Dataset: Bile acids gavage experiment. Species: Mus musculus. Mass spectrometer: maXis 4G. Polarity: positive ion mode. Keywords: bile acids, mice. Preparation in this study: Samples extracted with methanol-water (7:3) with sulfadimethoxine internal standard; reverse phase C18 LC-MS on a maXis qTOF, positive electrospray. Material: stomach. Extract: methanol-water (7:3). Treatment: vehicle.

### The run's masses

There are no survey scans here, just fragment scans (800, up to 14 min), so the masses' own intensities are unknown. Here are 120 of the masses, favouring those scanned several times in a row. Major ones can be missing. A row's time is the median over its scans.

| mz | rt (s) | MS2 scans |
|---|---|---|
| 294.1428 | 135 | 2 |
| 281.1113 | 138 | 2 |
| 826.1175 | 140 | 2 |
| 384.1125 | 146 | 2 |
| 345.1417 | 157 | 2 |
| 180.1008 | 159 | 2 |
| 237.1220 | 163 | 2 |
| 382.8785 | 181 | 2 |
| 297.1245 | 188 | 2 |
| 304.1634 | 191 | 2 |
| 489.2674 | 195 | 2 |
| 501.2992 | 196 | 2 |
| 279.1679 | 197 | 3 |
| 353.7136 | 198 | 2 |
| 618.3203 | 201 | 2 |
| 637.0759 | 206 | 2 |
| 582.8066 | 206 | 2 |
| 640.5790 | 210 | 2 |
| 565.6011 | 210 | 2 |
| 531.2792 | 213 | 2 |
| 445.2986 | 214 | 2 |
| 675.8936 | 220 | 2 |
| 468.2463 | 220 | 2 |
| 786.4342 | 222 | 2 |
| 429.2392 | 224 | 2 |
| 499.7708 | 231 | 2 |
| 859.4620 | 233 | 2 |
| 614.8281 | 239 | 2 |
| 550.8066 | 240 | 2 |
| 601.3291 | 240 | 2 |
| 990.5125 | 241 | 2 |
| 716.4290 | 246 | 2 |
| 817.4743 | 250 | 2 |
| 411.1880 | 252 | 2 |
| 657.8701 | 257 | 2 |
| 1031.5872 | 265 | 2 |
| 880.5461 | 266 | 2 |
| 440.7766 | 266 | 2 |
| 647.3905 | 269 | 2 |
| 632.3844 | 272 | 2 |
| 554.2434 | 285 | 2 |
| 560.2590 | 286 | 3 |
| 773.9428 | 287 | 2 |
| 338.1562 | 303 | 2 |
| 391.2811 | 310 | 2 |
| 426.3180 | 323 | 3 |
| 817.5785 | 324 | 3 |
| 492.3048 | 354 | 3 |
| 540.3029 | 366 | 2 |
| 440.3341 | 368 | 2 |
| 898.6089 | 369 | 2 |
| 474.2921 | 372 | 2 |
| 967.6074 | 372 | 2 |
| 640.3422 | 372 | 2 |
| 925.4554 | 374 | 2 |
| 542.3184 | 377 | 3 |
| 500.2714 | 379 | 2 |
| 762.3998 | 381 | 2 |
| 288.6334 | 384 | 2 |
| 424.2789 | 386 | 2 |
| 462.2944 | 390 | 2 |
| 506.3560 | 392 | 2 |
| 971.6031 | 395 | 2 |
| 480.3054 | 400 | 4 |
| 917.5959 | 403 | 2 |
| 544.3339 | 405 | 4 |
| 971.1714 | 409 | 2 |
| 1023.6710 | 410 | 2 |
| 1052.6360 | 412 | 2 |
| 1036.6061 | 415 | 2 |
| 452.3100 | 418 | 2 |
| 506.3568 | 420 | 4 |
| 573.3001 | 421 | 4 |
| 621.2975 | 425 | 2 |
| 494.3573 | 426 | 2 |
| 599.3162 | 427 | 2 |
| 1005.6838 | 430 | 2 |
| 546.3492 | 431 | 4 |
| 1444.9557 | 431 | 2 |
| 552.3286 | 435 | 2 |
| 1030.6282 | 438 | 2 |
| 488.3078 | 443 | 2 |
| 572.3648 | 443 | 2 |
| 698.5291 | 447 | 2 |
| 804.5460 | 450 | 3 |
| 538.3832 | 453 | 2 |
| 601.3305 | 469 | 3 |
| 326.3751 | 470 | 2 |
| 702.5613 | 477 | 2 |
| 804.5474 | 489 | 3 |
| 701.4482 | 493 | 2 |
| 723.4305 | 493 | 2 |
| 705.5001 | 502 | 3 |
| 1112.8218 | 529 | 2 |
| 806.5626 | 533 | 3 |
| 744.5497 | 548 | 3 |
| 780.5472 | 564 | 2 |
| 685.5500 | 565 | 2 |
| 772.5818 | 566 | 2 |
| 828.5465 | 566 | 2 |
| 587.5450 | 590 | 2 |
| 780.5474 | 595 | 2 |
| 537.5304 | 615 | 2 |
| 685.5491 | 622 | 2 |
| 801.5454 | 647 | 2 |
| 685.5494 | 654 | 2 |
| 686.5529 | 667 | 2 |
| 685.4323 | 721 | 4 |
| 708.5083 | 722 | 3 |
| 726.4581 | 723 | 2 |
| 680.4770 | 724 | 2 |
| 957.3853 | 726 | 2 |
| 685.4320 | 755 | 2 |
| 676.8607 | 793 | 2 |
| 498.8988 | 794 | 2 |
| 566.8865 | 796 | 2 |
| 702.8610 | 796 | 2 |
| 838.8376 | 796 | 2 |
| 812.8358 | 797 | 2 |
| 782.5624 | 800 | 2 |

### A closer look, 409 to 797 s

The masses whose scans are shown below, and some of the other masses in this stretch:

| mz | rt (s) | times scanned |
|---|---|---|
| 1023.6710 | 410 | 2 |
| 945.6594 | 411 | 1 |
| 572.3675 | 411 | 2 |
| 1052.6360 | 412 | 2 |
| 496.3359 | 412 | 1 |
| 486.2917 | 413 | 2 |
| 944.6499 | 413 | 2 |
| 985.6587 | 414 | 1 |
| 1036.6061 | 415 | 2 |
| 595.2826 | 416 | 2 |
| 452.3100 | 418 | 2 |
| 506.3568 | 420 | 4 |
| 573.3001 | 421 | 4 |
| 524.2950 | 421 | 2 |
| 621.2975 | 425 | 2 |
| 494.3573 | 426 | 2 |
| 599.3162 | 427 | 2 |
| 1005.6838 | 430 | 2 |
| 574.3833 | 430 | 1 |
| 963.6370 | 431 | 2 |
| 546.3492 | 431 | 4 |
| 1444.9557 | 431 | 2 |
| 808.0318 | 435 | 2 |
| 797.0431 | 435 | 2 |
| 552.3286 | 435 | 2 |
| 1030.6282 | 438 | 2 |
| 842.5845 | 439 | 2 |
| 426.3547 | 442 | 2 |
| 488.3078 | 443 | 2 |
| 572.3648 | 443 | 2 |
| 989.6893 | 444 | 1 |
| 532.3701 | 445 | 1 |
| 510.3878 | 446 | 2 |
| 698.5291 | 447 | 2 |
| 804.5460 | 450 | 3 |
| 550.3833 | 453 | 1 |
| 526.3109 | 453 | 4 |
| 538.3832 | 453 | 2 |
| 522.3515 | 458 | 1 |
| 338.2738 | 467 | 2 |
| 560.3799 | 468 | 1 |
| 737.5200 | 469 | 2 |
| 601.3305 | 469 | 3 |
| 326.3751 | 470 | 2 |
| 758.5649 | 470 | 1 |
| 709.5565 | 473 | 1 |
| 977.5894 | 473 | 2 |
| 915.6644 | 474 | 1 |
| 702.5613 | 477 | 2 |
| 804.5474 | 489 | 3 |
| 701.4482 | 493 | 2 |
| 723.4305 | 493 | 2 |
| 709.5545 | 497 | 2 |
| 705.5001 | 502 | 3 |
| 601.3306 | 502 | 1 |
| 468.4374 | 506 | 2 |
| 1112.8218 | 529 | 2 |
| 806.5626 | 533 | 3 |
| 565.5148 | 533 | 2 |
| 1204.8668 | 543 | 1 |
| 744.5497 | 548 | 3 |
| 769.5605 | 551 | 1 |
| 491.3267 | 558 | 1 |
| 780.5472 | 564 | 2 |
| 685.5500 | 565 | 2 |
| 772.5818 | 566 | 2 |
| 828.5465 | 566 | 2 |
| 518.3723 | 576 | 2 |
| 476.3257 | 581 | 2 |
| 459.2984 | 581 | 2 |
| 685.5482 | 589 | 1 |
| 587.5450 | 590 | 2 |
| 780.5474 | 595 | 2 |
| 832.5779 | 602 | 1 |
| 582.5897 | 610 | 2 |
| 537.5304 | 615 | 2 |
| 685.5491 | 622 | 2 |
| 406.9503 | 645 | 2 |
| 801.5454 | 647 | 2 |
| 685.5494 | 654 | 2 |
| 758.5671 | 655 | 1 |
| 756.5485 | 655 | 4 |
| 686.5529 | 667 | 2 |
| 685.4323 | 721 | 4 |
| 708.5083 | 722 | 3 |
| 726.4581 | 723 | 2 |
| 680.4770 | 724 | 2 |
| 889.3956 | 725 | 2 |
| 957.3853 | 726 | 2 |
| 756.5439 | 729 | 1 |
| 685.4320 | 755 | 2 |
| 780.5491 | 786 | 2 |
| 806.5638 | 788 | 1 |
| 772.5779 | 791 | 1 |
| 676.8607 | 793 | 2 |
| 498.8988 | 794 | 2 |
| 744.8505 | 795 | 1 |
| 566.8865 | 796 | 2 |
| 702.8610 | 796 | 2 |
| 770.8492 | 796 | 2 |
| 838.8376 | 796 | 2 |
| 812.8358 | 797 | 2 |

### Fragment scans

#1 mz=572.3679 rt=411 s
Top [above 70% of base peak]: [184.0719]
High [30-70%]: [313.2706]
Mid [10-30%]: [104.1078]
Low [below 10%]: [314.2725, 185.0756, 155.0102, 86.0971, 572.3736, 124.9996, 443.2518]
Ion formula C30H55NO7P+; adduct and structure open.

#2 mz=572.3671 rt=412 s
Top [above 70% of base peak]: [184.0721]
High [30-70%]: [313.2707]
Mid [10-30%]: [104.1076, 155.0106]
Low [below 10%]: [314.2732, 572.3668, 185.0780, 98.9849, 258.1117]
Lipid: LPC 22:4 (C30H54NO7P, [M+H]+).
Peaks:
  98.9849 = H4O4P+
  104.1076 = C5H14NO+
  155.0106 = C3H8O5P+
  572.3668 = C30H55NO7P+ (precursor)

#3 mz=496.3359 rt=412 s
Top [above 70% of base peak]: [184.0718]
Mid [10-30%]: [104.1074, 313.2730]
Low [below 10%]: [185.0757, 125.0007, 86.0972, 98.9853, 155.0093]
C24H51NO7P, seen as [M]+: LPC 16:0.
Peaks:
  86.0972 = C5H12N+
  104.1074 = C5H14NO+
  125.0007 = C2H6O4P+
  313.2730 = C19H37O3+ (C5H14NO4P lost)

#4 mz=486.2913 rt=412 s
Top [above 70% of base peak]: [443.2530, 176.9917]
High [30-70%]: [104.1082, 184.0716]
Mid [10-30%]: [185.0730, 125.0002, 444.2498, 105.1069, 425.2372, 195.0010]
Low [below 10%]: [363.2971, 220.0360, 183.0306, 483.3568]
A weak lead: LPE O-18:2, C23H46NO6P, [M+Na]+. (p = 0.51).
Peaks:
  104.1082 = C5H14NO+
  176.9917 = C3H7NaO5P+
  443.2530 = C21H41NaO6P+ (C2H5N lost)
  444.2498 = C20H40NNaO6P+ (C3H6 lost)

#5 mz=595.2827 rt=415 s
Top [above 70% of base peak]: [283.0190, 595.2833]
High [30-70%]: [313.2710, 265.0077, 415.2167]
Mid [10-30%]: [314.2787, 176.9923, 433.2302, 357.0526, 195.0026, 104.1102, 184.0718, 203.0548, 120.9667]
Likely the lipid LPI 16:0 (C25H49O12P, [M+Na]+). (p = 0.79).
Peaks:
  176.9923 = C3H7NaO5P+
  195.0026 = C3H9NaO6P+
  203.0548 = C8H11O6+
  265.0077 = C6H11NaO8P+
  283.0190 = C6H13NaO9P+
  595.2833 = C25H49NaO12P+ (precursor)

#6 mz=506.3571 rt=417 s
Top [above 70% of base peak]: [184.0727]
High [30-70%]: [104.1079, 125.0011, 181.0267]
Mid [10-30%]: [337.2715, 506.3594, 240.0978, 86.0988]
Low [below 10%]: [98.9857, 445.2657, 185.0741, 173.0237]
[M+H]+ of LPC O-18:2, C26H52NO6P. (p = 0.93).
Peaks:
  104.1079 = C5H14NO+
  125.0011 = C2H6O4P+
  181.0267 = C5H10O5P+
  184.0727 = C5H15NO4P+
  506.3594 = C26H53NO6P+ (precursor)

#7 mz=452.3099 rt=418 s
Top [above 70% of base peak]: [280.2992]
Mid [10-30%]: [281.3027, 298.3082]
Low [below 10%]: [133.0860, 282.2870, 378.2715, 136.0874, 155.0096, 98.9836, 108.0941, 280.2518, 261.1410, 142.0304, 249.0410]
A weak lead: LPE O-17:1, C22H46NO6P, [M+H]+. A better scan would help confirm this. (p = 0.55).
Peaks:
  98.9836 = H4O4P+
  280.2992 = C19H38N+ (C3H9O6P lost)

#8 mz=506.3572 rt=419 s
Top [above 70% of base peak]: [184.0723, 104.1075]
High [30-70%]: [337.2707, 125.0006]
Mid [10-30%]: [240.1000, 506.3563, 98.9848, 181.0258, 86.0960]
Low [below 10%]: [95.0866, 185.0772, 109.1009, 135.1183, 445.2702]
Ion formula C26H53NO6P+; adduct and structure open. (p = 1.00). Likely class: Glycerophospholipids.
Peaks:
  86.0960 = C5H12N+
  95.0866 = C7H11+
  98.9848 = H4O4P+
  104.1075 = C5H14NO+
  109.1009 = C8H13+
  125.0006 = C2H6O4P+
  135.1183 = C10H15+
  181.0258 = C5H10O5P+
  240.1000 = C8H19NO5P+
  506.3563 = C26H53NO6P+ (precursor)

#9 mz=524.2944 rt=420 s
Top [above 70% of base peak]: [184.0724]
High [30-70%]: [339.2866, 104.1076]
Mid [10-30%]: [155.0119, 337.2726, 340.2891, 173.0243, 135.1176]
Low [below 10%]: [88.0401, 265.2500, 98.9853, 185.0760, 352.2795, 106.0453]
[M+H]+ of LPS 18:1, C24H46NO9P. (p = 0.94).
Peaks:
  88.0401 = C3H6NO2+
  98.9853 = H4O4P+
  104.1076 = C5H14NO+
  135.1176 = C10H15+
  155.0119 = C3H8O5P+
  337.2726 = C21H37O3+ (C3H10NO6P lost)

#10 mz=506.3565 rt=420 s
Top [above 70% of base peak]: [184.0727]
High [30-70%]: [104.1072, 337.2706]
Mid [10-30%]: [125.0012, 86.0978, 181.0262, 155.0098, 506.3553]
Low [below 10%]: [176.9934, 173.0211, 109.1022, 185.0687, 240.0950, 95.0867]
A weak lead: LPE O-21:2, C26H52NO6P, [M+H]+. (p = 0.56).
Peaks:
  95.0867 = C7H11+
  104.1072 = C5H14NO+
  109.1022 = C8H13+
  125.0012 = C2H6O4P+
  155.0098 = C3H8O5P+
  173.0211 = C3H10O6P+
  181.0262 = C5H10O5P+
  184.0727 = C5H15NO4P+

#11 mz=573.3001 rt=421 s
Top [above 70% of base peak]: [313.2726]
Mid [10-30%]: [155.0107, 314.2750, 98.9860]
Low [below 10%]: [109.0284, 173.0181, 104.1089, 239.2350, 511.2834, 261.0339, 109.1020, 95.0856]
Likely the lipid LPI 16:0 (C25H49O12P, [M+H]+). (p = 0.88).
Peaks:
  109.0284 = C6H5O2+
  155.0107 = C3H8O5P+
  313.2726 = C19H37O3+

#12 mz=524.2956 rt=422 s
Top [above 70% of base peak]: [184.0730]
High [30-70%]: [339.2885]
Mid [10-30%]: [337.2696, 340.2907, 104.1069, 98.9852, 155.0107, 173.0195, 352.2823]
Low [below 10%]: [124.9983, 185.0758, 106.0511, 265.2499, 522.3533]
Likely the lipid LPS 18:1 (C24H46NO9P, [M+H]+). A better scan would help confirm this. (p = 0.71).
Peaks:
  98.9852 = H4O4P+
  104.1069 = C5H14NO+
  106.0511 = C3H8NO3+
  155.0107 = C3H8O5P+
  184.0730 = C5H15NO4P+
  339.2885 = C21H39O3+ (C3H8NO6P lost)

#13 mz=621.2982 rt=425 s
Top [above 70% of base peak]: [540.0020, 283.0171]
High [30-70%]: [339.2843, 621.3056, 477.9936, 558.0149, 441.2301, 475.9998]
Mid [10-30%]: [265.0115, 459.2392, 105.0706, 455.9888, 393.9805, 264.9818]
Ion formula probably C27H51NaO12P+. A better scan would help confirm this.

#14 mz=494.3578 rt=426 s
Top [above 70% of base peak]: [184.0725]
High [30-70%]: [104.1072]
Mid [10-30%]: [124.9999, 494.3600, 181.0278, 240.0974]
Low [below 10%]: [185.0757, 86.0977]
Ion formula C25H53NO6P+; adduct and structure open.

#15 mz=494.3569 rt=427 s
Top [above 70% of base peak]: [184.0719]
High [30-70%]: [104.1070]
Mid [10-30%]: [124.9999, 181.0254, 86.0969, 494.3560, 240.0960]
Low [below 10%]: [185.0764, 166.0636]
Ion formula C25H53NO6P+; adduct and structure open. (p = 1.00). Likely class: Glycerophospholipids.
Peaks:
  86.0969 = C5H12N+
  104.1070 = C5H14NO+
  124.9999 = C2H6O4P+
  181.0254 = C5H10O5P+
  494.3560 = C25H53NO6P+ (precursor)

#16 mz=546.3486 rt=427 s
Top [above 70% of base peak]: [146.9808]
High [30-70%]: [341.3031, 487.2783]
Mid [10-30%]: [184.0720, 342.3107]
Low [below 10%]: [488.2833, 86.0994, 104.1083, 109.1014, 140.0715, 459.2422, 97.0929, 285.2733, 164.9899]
Ion formula C26H54NNaO7P+; adduct and structure open.

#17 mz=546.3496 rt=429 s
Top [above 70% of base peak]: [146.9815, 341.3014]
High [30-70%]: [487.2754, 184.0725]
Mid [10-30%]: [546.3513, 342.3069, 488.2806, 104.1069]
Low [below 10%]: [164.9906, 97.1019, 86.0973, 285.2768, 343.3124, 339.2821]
Likely the lipid LPC 18:0 (C26H54NO7P, [M+Na]+).

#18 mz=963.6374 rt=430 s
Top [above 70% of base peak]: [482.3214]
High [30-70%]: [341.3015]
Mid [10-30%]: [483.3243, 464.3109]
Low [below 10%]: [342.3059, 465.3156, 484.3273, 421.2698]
Ion formula C46H97N2O14P2+; adduct and structure open. (p = 0.95) Likely class: Glycerophospholipids.

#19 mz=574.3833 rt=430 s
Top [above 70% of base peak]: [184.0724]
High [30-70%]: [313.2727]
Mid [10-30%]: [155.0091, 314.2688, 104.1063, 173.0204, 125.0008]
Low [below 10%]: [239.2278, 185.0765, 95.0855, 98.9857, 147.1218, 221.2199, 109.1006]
LPC 22:3, C30H56NO7P, [M+H]+; lysophosphatidylcholine by its class-specific fragments. The chain is known only by its carbons and double bonds.
Peaks:
  95.0855 = C7H11+
  104.1063 = C5H14NO+
  109.1006 = C8H13+
  125.0008 = C2H6O4P+
  173.0204 = C3H10O6P+
  313.2727 = C19H37O3+
  314.2688 = C18H36NO3+

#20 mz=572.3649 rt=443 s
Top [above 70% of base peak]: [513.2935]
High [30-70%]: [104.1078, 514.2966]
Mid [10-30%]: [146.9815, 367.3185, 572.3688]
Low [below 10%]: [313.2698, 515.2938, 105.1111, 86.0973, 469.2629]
Ion C28H56NNaO7P+, likely [M+Na]+ of C28H56NO7P; structure open. (p = 0.99). Likely class: Glycerophospholipids.
Peaks:
  104.1078 = C5H14NO+
  146.9815 = C2H5NaO4P+
  367.3185 = C21H44NaO3+
  513.2935 = C25H47NaO7P+ (C3H9N lost)
  572.3688 = C28H56NNaO7P+ (precursor)

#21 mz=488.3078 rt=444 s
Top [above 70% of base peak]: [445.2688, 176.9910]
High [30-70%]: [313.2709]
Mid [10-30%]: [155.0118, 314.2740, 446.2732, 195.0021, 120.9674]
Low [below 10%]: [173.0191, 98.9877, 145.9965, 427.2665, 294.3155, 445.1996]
Likely the lipid LPE O-18:1 (C23H48NO6P, [M+Na]+). (p = 0.70).
Peaks:
  195.0021 = C3H9NaO6P+
  294.3155 = C20H40N+ (C3H8NaO6P lost)
  445.2688 = C21H43NaO6P+ (C2H5N lost)

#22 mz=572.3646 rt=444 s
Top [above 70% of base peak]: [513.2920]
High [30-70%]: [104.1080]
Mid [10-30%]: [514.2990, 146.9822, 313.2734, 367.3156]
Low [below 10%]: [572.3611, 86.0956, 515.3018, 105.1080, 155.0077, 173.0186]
Ion formula C28H56NNaO7P+; adduct and structure open.

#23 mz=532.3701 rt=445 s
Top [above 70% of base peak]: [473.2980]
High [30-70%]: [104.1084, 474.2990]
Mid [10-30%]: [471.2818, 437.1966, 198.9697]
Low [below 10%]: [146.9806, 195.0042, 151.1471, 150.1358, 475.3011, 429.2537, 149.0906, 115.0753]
Ion formula C26H56NNaO6P+; adduct and structure open. A better scan would help confirm this.

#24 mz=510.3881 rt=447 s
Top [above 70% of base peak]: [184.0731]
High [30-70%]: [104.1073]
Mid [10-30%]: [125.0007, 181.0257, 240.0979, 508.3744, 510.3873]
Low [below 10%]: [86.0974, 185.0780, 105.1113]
Level 3: C26H56NO6P | [M+H]+ | LPC O-18:0 or isomer. Class: ether lysophosphatidylcholine.
Peaks:
  104.1073 = C5H14NO+
  125.0007 = C2H6O4P+
  181.0257 = C5H10O5P+
  184.0731 = C5H15NO4P+
  510.3873 = C26H57NO6P+ (precursor)

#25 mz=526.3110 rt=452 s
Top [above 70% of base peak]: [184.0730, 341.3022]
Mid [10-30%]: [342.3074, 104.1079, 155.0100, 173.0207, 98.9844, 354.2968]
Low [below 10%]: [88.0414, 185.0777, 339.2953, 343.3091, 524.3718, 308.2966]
A weak lead: LPS 18:0, C24H48NO9P, [M+H]+. (p = 0.57).
Peaks:
  98.9844 = H4O4P+
  104.1079 = C5H14NO+
  155.0100 = C3H8O5P+
  173.0207 = C3H10O6P+
  184.0730 = C5H15NO4P+
  308.2966 = C20H38NO+

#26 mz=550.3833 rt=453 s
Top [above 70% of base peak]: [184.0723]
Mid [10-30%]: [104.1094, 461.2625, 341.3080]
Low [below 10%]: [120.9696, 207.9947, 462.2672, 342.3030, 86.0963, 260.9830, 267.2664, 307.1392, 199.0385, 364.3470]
Ion formula C28H57NO7P+; adduct and structure open. (p = 1.00). Likely class: Glycerophospholipids.
Peaks:
  86.0963 = C5H12N+
  120.9696 = C2H2O4P+
  341.3080 = C21H41O3+
  342.3030 = C20H40NO3+

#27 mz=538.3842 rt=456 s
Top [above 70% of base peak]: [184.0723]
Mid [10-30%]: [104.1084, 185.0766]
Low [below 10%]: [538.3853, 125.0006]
Lipid: LPC 19:0 (C27H56NO7P, [M+H]+).
Peaks:
  104.1084 = C5H14NO+
  125.0006 = C2H6O4P+
  538.3853 = C27H57NO7P+ (precursor)

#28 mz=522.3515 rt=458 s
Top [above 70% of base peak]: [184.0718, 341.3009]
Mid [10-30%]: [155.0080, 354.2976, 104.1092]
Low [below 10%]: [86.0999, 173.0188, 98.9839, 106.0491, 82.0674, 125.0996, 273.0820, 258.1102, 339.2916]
Ion formula C26H53NO7P+; adduct and structure open. A better scan would help confirm this.

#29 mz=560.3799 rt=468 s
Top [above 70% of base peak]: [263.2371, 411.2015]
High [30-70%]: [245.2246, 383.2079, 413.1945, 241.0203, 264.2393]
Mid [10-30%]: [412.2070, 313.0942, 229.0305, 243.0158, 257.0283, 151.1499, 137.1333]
By mass alone: 137.1333 C10H17+.

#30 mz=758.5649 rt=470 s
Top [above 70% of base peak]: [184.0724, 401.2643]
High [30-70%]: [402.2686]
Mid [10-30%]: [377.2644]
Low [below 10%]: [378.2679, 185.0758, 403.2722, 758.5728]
Fragments are those of a phosphatidylcholine. Mass fits PC 34:2, C42H80NO8P, as [M+H]+.

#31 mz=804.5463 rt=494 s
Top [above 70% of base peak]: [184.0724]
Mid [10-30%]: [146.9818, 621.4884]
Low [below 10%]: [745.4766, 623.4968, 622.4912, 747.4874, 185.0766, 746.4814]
Ion formula C46H79NO8P+; adduct and structure open. (p = 0.94) Likely class: Glycerophospholipids.

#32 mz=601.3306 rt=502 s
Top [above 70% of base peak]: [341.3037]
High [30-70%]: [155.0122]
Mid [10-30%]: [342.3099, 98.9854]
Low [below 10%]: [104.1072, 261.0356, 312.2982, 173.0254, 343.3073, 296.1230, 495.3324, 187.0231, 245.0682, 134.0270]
Likely the lipid LPI 18:0 (C27H53O12P, [M+H]+). A better scan would help confirm this. (p = 0.75).
Peaks:
  98.9854 = H4O4P+
  187.0231 = C7H7O6+
  341.3037 = C21H41O3+

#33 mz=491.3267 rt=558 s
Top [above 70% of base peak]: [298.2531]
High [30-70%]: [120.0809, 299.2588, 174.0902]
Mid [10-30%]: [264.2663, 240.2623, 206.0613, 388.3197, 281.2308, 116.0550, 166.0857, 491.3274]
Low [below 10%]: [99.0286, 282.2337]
Ion C28H47N2O3S+, likely [M+H]+ of C28H46N2O3S; structure open. (p = 0.92). Likely class: Carboxylic acids and derivatives.
Candidates for C28H46N2O3S [M+H]+, with the chance of each:
  CCCCCCCCCCCCCCCC1NC(C(=O)NC(Cc2ccccc2)C(=O)O)CS1 (in silico), p=0.19
  something else, p=0.81
Peaks:
  120.0809 = C8H10N+
  166.0857 = C9H12NO2+
  206.0613 = C14H8NO+
  281.2308 = C18H33S+
  298.2531 = C21H32N+ (C7H15NO3S lost)
  388.3197 = C25H42NO2+ (C3H5NOS lost)
  491.3274 = C28H47N2O3S+ (precursor)

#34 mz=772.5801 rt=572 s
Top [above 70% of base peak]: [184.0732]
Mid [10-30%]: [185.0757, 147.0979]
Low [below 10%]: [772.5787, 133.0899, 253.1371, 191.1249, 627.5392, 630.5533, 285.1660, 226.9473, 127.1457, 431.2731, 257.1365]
Ion formula C43H83NO8P+; adduct and structure open. (p = 0.99). Likely class: Glycerophospholipids.
Peaks:
  184.0732 = C5H15NO4P+
  285.1660 = C22H21+
  627.5392 = C41H71O4+
  772.5787 = C43H83NO8P+ (precursor)

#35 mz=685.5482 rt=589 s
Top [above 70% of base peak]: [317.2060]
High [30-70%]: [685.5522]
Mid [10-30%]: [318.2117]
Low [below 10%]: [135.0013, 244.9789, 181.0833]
Ion formula probably C45H74NaO3+. A better scan would help confirm this.

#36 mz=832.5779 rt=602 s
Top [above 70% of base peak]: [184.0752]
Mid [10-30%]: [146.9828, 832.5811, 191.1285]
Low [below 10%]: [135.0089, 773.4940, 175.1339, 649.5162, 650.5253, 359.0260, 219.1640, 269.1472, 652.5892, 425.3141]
Ion C48H83NO8P+, likely [M+H]+ of C48H82NO8P; structure open. (p = 0.84). Likely class: Glycerophospholipids.
Peaks:
  175.1339 = C9H19O3+
  184.0752 = C12H10NO+
  191.1285 = C9H19O4+
  652.5892 = C40H78NO5+ (C8H5O3P lost)
  832.5811 = C48H83NO8P+ (precursor)

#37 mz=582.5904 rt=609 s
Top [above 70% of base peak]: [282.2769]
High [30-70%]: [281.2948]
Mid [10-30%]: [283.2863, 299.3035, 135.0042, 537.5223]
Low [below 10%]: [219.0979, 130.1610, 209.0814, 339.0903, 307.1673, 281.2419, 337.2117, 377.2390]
Ion formula probably C36H76N3O2+. A better scan would help confirm this.

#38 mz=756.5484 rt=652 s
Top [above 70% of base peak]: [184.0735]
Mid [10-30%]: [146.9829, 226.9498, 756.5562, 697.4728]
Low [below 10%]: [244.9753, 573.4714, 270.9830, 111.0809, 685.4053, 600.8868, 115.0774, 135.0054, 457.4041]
Likely the lipid PC 34:3 (C42H78NO8P, [M+H]+). (p = 0.79).
Peaks:
  111.0809 = C7H11O+
  184.0735 = C5H15NO4P+
  457.4041 = C31H53O2+
  756.5562 = C42H79NO8P+ (precursor)

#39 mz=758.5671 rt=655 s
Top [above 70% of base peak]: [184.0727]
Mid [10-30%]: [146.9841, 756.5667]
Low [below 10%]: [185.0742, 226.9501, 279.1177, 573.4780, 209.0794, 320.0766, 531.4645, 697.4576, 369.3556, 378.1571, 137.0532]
Likely the lipid PC 34:2 (C42H80NO8P, [M+H]+). (p = 0.89).
Peaks:
  146.9841 = C4H4O4P+
  184.0727 = C5H15NO4P+

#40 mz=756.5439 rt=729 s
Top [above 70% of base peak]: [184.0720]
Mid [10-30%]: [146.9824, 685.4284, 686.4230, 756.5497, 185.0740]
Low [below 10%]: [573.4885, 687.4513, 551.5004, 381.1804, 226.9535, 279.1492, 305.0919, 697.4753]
Ion formula probably C42H79NO8P+.

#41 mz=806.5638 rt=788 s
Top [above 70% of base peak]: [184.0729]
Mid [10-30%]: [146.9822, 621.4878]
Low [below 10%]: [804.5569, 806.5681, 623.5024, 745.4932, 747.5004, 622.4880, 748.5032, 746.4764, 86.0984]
Ion C46H81NO8P+, likely [M+H]+ of C46H80NO8P; structure open. (p = 0.92). Likely class: Glycerophospholipids.
Peaks:
  184.0729 = C5H15NO4P+
  747.5004 = C43H72O8P+ (C3H9N lost)
  806.5681 = C46H81NO8P+ (precursor)

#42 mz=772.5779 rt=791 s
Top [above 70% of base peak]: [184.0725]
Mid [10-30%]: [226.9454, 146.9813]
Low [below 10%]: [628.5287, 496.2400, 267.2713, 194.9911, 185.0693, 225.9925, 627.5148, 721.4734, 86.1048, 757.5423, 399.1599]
Ion formula C43H83NO8P+; adduct and structure open. (p = 1.00). Likely class: Glycerophospholipids.
Peaks:
  627.5148 = C37H72O5P+ (C6H11NO3 lost)

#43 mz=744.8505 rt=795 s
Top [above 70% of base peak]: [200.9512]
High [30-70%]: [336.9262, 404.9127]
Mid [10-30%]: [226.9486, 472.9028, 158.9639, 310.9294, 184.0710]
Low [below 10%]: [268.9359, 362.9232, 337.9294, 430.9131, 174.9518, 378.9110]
Likely salt cluster ion: C8H13O22PNa11+. (p = 0.62)

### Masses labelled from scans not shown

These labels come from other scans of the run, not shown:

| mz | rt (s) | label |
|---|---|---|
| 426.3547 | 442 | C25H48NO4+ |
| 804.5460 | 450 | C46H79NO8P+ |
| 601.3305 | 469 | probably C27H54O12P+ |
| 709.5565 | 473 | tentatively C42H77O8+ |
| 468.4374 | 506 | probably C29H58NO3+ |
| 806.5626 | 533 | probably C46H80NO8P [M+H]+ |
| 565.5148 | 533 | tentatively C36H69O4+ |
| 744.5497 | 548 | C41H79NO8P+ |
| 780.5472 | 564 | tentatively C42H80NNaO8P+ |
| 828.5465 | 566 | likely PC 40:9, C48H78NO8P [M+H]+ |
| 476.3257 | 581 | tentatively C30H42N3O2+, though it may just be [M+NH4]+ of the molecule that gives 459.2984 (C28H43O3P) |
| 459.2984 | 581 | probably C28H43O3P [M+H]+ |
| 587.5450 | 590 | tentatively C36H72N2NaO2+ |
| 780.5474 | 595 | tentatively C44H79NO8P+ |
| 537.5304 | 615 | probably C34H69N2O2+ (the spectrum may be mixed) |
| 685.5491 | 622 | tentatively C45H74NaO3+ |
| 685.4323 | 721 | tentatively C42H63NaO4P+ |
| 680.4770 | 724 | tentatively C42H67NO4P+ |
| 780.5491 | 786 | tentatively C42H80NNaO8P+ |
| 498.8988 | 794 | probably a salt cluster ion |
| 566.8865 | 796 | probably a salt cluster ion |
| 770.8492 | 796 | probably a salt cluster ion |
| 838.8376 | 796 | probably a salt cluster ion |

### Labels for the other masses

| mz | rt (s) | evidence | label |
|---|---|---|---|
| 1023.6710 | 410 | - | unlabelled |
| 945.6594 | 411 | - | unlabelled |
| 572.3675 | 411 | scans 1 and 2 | LPC 22:4, C30H54NO7P [M+H]+ |
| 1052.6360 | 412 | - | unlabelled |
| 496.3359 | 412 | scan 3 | putatively LPC 16:0, C24H51NO7P [M]+ |
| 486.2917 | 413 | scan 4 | tentatively LPE O-18:2, C23H46NO6P [M+Na]+ |
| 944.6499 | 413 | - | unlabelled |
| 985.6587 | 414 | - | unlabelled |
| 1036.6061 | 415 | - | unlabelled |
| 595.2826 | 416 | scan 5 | likely LPI 16:0, C25H49O12P [M+Na]+ |
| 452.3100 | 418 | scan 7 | tentatively LPE O-17:1, C22H46NO6P [M+H]+ |
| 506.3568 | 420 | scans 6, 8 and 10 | LPC O-18:2, C26H52NO6P [M+H]+ |
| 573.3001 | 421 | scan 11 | likely LPI 16:0, C25H49O12P [M+H]+ |
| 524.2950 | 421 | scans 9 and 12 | LPS 18:1, C24H46NO9P [M+H]+ |
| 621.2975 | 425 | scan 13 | tentatively C27H51NaO12P+ |
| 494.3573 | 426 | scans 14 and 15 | probably C25H53NO6P+ |
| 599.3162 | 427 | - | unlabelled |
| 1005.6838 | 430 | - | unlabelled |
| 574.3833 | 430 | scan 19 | LPC 22:3, C30H56NO7P [M+H]+ |
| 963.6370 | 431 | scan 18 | C46H97N2O14P2+ |
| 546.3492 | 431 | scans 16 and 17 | likely LPC 18:0, C26H54NO7P [M+Na]+ |
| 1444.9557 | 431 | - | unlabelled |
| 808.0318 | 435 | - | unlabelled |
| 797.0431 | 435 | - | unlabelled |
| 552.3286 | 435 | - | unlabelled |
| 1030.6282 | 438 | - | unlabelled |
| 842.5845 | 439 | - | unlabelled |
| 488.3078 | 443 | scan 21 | likely LPE O-18:1, C23H48NO6P [M+Na]+ |
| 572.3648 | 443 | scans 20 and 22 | probably C28H56NO7P [M+Na]+ |
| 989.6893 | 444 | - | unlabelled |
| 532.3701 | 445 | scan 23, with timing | probably [M+Na]+ of the molecule that gives 510.3878 (tentatively LPC O-18:0 or an isomer) |
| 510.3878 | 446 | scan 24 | tentatively LPC O-18:0 or an isomer, C26H56NO6P [M+H]+ |
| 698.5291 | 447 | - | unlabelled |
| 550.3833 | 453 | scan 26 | C28H57NO7P+ |
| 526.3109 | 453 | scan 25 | tentatively LPS 18:0, C24H48NO9P [M+H]+ |
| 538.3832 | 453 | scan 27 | LPC 19:0, C27H56NO7P [M+H]+ |
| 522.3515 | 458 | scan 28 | probably C26H53NO7P+ |
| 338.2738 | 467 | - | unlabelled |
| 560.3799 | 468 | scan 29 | unlabelled |
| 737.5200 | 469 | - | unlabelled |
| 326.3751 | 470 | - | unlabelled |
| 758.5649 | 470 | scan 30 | PC 34:2, C42H80NO8P [M+H]+ |
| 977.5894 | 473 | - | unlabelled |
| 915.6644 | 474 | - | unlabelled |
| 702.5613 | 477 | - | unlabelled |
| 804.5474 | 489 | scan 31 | C46H79NO8P+ |
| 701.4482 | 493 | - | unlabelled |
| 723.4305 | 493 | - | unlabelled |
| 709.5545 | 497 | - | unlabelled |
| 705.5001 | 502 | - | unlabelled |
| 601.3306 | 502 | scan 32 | likely LPI 18:0, C27H53O12P [M+H]+ |
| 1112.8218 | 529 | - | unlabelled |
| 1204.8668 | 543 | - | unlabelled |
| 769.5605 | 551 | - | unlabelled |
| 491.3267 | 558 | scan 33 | probably C28H46N2O3S [M+H]+ |
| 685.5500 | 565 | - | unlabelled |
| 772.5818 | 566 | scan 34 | C43H83NO8P+ |
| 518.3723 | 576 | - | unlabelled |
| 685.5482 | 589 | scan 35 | tentatively C45H74NaO3+ |
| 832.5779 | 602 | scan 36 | probably C48H82NO8P [M+H]+ |
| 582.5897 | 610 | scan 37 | tentatively C36H76N3O2+ |
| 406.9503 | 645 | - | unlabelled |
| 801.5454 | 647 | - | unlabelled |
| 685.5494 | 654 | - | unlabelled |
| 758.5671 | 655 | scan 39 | likely PC 34:2, C42H80NO8P [M+H]+ |
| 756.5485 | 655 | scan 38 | likely PC 34:3, C42H78NO8P [M+H]+ |
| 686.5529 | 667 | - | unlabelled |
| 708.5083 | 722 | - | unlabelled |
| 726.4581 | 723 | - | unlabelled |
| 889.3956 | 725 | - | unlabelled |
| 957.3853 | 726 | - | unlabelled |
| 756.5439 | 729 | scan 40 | tentatively C42H79NO8P+ |
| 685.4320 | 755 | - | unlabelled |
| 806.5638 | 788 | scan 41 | probably C46H80NO8P [M+H]+ |
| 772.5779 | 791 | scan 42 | C43H83NO8P+ |
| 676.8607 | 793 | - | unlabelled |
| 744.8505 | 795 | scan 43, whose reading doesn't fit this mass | unlabelled |
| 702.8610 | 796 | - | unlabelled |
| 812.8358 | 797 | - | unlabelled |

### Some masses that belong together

- At 446 s, 2 masses probably come from one molecule, tentatively LPC O-18:0 or an isomer (C26H56NO6P): 510.3878 [M+H]+ and 532.3701 [M+Na]+.